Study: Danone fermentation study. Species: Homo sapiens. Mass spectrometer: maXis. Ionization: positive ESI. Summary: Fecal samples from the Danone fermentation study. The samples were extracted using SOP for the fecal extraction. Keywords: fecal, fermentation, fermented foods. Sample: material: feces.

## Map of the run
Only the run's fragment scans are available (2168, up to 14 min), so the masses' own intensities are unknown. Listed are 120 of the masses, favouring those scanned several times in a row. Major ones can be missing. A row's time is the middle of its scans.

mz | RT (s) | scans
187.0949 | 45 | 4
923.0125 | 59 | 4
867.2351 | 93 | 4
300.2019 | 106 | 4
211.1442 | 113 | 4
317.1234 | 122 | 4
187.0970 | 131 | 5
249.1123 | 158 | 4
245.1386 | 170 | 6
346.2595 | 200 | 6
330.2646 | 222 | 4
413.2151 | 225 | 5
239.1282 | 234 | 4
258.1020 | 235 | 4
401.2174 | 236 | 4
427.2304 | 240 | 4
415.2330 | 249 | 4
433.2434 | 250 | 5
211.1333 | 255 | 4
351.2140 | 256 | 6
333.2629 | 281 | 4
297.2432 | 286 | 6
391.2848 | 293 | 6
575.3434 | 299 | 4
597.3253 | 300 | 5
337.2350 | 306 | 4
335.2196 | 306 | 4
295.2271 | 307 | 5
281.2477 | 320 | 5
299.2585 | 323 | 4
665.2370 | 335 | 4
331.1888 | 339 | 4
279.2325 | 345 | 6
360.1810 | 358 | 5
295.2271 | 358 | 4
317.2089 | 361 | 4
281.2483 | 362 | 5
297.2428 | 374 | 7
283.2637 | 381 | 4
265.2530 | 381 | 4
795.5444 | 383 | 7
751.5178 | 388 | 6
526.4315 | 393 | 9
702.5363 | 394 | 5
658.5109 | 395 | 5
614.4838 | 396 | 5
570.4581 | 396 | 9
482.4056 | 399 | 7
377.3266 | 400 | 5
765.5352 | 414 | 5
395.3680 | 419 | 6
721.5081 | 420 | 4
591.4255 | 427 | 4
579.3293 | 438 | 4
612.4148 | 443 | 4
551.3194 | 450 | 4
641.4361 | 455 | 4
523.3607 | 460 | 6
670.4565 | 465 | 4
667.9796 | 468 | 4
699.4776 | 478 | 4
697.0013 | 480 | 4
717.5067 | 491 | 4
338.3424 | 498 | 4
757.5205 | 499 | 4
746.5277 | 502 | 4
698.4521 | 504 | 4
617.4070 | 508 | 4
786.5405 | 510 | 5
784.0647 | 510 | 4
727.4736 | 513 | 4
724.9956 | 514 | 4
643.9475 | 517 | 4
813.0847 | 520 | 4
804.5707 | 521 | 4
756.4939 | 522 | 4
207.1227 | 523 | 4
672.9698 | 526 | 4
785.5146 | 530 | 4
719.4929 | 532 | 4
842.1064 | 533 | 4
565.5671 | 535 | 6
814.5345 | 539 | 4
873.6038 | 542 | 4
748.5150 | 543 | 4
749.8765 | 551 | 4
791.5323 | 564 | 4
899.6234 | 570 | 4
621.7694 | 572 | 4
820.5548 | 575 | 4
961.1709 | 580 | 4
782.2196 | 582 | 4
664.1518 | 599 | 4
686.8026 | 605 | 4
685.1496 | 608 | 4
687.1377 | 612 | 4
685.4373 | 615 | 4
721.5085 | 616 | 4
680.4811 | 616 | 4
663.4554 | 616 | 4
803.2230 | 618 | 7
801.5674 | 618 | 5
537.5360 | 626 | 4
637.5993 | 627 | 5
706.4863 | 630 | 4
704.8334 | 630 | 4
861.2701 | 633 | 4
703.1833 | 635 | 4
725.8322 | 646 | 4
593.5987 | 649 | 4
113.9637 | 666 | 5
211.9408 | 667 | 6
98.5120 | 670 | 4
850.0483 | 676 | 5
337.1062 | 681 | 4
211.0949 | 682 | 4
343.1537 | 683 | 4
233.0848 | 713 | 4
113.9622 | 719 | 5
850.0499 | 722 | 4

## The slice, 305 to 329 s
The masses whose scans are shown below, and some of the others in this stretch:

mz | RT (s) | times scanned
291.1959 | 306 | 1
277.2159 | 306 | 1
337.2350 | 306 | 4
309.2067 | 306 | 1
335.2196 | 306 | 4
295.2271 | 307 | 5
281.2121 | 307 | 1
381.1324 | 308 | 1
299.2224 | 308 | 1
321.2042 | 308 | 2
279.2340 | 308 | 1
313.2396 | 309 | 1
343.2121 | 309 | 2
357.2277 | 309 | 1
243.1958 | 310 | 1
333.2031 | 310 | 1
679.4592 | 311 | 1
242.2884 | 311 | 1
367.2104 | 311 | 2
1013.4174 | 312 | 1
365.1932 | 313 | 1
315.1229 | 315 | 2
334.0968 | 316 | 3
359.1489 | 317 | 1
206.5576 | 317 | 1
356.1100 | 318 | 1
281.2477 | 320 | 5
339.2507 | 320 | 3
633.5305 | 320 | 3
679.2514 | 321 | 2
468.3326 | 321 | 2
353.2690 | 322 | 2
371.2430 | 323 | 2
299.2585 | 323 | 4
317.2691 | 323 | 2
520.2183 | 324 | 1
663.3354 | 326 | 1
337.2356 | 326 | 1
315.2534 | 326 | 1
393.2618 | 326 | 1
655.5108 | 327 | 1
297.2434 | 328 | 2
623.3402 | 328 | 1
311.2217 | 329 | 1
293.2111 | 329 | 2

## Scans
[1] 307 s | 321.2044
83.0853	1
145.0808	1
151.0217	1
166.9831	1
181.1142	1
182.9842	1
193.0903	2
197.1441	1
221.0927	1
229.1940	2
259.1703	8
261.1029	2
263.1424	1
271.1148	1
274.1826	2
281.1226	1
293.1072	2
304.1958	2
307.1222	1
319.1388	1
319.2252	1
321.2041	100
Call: The ion is C17H30NaO4+. This ion alone may not settle the call.

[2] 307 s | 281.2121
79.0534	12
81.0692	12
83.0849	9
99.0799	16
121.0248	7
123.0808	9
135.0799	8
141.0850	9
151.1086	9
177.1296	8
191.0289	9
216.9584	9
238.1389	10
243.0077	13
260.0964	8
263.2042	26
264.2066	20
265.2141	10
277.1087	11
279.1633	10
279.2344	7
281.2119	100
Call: Ion formula probably C17H29O3+.

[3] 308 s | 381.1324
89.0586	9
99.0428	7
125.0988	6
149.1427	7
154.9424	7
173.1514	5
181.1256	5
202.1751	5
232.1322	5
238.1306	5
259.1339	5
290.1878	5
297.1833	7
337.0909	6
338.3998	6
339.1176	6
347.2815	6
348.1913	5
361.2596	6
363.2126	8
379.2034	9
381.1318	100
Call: Ion formula probably C20H22NaO6+. A better scan would help confirm this.

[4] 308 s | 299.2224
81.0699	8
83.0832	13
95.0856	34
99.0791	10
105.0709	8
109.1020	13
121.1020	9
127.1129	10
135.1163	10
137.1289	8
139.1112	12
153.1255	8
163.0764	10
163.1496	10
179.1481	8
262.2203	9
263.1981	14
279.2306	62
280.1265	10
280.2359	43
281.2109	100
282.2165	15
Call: The ion is C17H31O4+.
Annotated peaks:
m/z 81.0699 C6H9+
m/z 95.0856 C7H11+
m/z 105.0709 C8H9+
m/z 109.1020 C8H13+
m/z 121.1020 C9H13+
m/z 135.1163 C10H15+
m/z 139.1112 C9H15O+
m/z 281.2109 C17H29O3+ (H2O lost)

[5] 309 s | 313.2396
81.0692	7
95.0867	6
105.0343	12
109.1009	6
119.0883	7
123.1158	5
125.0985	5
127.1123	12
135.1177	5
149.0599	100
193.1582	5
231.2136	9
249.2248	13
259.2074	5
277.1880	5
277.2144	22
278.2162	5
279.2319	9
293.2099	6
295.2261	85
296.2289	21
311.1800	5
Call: Small ions: 127.1123 C8H15O+, 109.1009 C8H13+, 81.0692 C6H9+.

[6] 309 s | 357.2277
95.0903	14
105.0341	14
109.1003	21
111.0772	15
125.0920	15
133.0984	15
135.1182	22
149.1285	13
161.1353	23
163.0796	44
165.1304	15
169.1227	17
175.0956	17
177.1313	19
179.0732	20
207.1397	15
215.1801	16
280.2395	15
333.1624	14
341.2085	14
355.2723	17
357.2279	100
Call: Ion formula probably C19H33O6+. The call may need more than this one scan.

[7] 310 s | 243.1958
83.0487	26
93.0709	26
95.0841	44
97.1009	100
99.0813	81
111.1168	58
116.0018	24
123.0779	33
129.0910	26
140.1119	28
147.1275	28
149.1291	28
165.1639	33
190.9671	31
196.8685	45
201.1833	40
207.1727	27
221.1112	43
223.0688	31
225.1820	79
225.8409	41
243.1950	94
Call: Likely formula C14H26O3 ([M+H]+, ion C14H27O3+).

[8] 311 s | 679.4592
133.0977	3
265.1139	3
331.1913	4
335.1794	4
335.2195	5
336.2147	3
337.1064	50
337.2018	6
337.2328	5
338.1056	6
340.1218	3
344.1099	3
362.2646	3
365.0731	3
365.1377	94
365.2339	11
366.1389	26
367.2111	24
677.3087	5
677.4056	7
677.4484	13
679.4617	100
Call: Ion formula probably C33H68NaO12+. This ion alone may not settle the call.

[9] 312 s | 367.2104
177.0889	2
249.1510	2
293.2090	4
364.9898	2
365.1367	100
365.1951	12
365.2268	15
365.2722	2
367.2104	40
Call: Ion formula probably C18H32NaO6+. The call may need more than this one scan. Some main peaks are unassigned, so the spectrum may be mixed.

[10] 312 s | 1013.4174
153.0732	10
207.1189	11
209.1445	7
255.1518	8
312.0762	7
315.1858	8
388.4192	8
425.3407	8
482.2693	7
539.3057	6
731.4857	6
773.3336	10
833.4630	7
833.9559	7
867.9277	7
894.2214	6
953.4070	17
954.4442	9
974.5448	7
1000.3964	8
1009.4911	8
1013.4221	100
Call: Ion formula probably C46H70NaO23+. A better scan would help confirm this.

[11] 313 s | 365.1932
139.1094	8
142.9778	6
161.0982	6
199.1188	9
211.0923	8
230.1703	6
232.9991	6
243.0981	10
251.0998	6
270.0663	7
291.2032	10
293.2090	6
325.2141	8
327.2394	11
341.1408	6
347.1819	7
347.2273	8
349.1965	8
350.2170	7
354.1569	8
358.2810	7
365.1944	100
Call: Ion formula probably C18H30NaO6+. This ion alone may not settle the call.

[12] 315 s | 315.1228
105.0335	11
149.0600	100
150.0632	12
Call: Tentatively Diethylene glycol dibenzoate, O=C(OCCOCCOC(=O)c1ccccc1)c1ccccc1 (C18H18O5, [M+H]+).
Annotated peaks:
m/z 105.0335 C7H5O+
m/z 149.0600 C9H9O2+
Candidates for C18H18O5 [M+H]+, with the chance of each:
0.62 Diethylene glycol dibenzoate, O=C(OCCOCCOC(=O)c1ccccc1)c1ccccc1
0.38 not listed

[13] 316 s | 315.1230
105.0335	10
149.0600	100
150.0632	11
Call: Tentatively Diethylene glycol dibenzoate, O=C(OCCOCCOC(=O)c1ccccc1)c1ccccc1 (C18H18O5, [M+H]+).
Annotated peaks:
m/z 105.0335 C7H5O+
m/z 149.0600 C9H9O2+
Candidates for C18H18O5 [M+H]+, with the chance of each:
0.62 Diethylene glycol dibenzoate, O=C(OCCOCCOC(=O)c1ccccc1)c1ccccc1
0.38 not listed

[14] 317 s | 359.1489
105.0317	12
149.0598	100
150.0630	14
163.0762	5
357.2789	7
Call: Tentatively Triethylene glycol dibenzoate, O=C(OCCOCCOCCOC(=O)c1ccccc1)c1ccccc1 (C20H22O6, [M+H]+). A better scan would help confirm this.
Annotated peaks:
m/z 149.0598 C9H9O2+
m/z 163.0762 C10H11O2+
Candidates for C20H22O6 [M+H]+, with the chance of each:
0.64 Triethylene glycol dibenzoate, O=C(OCCOCCOCCOC(=O)c1ccccc1)c1ccccc1
0.36 not listed

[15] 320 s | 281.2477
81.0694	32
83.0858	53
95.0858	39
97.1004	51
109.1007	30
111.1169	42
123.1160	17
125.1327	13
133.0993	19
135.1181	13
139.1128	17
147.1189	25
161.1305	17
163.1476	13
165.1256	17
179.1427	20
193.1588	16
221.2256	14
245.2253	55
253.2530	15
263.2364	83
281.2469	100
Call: Likely formula C18H32O2 ([M+H]+, ion C18H33O2+). Likely class: Fatty Acyls.
Annotated peaks:
m/z 81.0694 C6H9+
m/z 83.0858 C6H11+
m/z 95.0858 C7H11+
m/z 97.1004 C7H13+
m/z 109.1007 C8H13+
m/z 111.1169 C8H15+
m/z 123.1160 C9H15+
m/z 125.1327 C9H17+
m/z 163.1476 C12H19+
m/z 179.1427 C12H19O+
m/z 193.1588 C13H21O+ (C5H12O lost)
m/z 221.2256 C16H29+ (C2H4O2 lost)
m/z 253.2530 C17H33O+ (CO lost)
m/z 263.2364 C18H31O+ (H2O lost)
m/z 281.2469 C18H33O2+ precursor

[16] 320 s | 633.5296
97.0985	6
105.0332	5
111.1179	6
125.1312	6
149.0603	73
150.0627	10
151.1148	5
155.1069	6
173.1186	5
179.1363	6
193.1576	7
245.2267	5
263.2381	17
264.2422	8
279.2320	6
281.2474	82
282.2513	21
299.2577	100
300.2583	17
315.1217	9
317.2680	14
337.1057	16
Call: The ion is C36H73O8+. Likely class: Fatty Acyls.
Annotated peaks:
m/z 105.0332 C7H5O+
m/z 149.0603 C9H9O2+
m/z 155.1069 C9H15O2+
m/z 245.2267 C18H29+
m/z 263.2381 C18H31O+
m/z 279.2320 C18H31O2+
m/z 281.2474 C18H33O2+
m/z 299.2577 C18H35O3+
m/z 317.2680 C18H37O4+

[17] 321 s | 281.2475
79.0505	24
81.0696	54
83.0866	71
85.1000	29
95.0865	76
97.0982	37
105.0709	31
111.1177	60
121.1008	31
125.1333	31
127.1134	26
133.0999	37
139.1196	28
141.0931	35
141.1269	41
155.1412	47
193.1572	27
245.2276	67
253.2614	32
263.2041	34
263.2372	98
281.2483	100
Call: The ion is C18H33O2+.

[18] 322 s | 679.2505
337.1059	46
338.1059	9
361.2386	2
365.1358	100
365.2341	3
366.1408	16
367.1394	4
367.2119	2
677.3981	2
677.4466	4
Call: Formula candidates: C35H39N2O12+, score 0.23.

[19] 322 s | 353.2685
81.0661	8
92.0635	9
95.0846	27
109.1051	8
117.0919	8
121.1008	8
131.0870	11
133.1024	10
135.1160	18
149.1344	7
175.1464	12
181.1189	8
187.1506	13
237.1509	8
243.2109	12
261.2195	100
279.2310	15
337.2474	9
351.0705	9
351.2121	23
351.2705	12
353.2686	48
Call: The ion is C21H37O4+.

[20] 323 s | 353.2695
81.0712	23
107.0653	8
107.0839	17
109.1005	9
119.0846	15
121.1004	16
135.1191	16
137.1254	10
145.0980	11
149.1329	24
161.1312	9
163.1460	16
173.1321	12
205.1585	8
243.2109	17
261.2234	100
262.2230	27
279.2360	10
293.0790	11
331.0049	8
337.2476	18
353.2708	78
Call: Small ions: 149.1329 C11H17+.

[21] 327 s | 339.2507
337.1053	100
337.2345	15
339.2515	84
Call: Ion formula probably C18H36NaO4+. A better scan would help confirm this.

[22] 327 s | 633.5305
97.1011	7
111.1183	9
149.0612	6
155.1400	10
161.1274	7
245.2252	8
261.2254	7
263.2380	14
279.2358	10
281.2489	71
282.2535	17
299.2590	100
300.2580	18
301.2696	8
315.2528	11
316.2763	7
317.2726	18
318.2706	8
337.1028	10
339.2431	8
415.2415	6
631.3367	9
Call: The ion is C36H73O8+. A better scan would help confirm this.

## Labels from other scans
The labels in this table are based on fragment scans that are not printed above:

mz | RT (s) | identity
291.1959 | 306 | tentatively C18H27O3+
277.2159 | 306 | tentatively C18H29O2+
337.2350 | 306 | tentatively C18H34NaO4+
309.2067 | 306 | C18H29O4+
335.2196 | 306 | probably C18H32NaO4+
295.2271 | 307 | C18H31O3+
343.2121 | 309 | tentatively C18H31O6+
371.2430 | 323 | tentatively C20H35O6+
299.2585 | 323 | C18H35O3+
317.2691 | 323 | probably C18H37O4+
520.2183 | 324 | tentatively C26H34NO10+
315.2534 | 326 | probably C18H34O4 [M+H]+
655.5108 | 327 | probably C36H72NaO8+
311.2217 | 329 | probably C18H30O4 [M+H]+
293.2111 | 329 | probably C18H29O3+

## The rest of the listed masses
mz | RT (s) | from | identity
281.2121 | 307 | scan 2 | tentatively C17H29O3+
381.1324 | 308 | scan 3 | tentatively C20H22NaO6+
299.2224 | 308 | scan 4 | C17H31O4+
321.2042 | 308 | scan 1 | probably C17H30NaO4+
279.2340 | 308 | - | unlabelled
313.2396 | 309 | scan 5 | unlabelled
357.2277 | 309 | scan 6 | tentatively C19H33O6+
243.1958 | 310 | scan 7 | probably C14H26O3 [M+H]+
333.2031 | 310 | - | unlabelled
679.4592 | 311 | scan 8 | tentatively C33H68NaO12+
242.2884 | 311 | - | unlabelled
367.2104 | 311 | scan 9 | tentatively C18H32NaO6+ (the spectrum may be mixed)
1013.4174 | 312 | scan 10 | tentatively C46H70NaO23+
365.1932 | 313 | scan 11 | tentatively C18H30NaO6+
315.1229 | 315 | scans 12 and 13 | tentatively Diethylene glycol dibenzoate, C18H18O5 [M+H]+, usually a lab contaminant
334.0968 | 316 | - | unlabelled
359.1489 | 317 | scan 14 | tentatively Triethylene glycol dibenzoate, C20H22O6 [M+H]+, usually a lab contaminant
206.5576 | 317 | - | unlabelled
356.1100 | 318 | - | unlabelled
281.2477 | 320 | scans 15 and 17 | probably C18H32O2 [M+H]+
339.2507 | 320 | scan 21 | tentatively C18H36NaO4+
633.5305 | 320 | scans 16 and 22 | C36H73O8+
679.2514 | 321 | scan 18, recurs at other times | unlabelled (perhaps background, or a peak's tail)
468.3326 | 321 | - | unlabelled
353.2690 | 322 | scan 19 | probably C21H37O4+
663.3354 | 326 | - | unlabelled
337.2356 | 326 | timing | probably [M+Na]+ of the molecule that gives 315.2534 (C18H34O4)
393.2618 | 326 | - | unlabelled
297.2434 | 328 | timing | probably [M+H-H2O]+ of the molecule that gives 315.2534 (C18H34O4)
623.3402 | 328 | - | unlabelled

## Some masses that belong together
- At 326 s, 3 masses probably come from one molecule, C18H34O4: 315.2534 [M+H]+, 337.2356 [M+Na]+ and 297.2434 [M+H-H2O]+.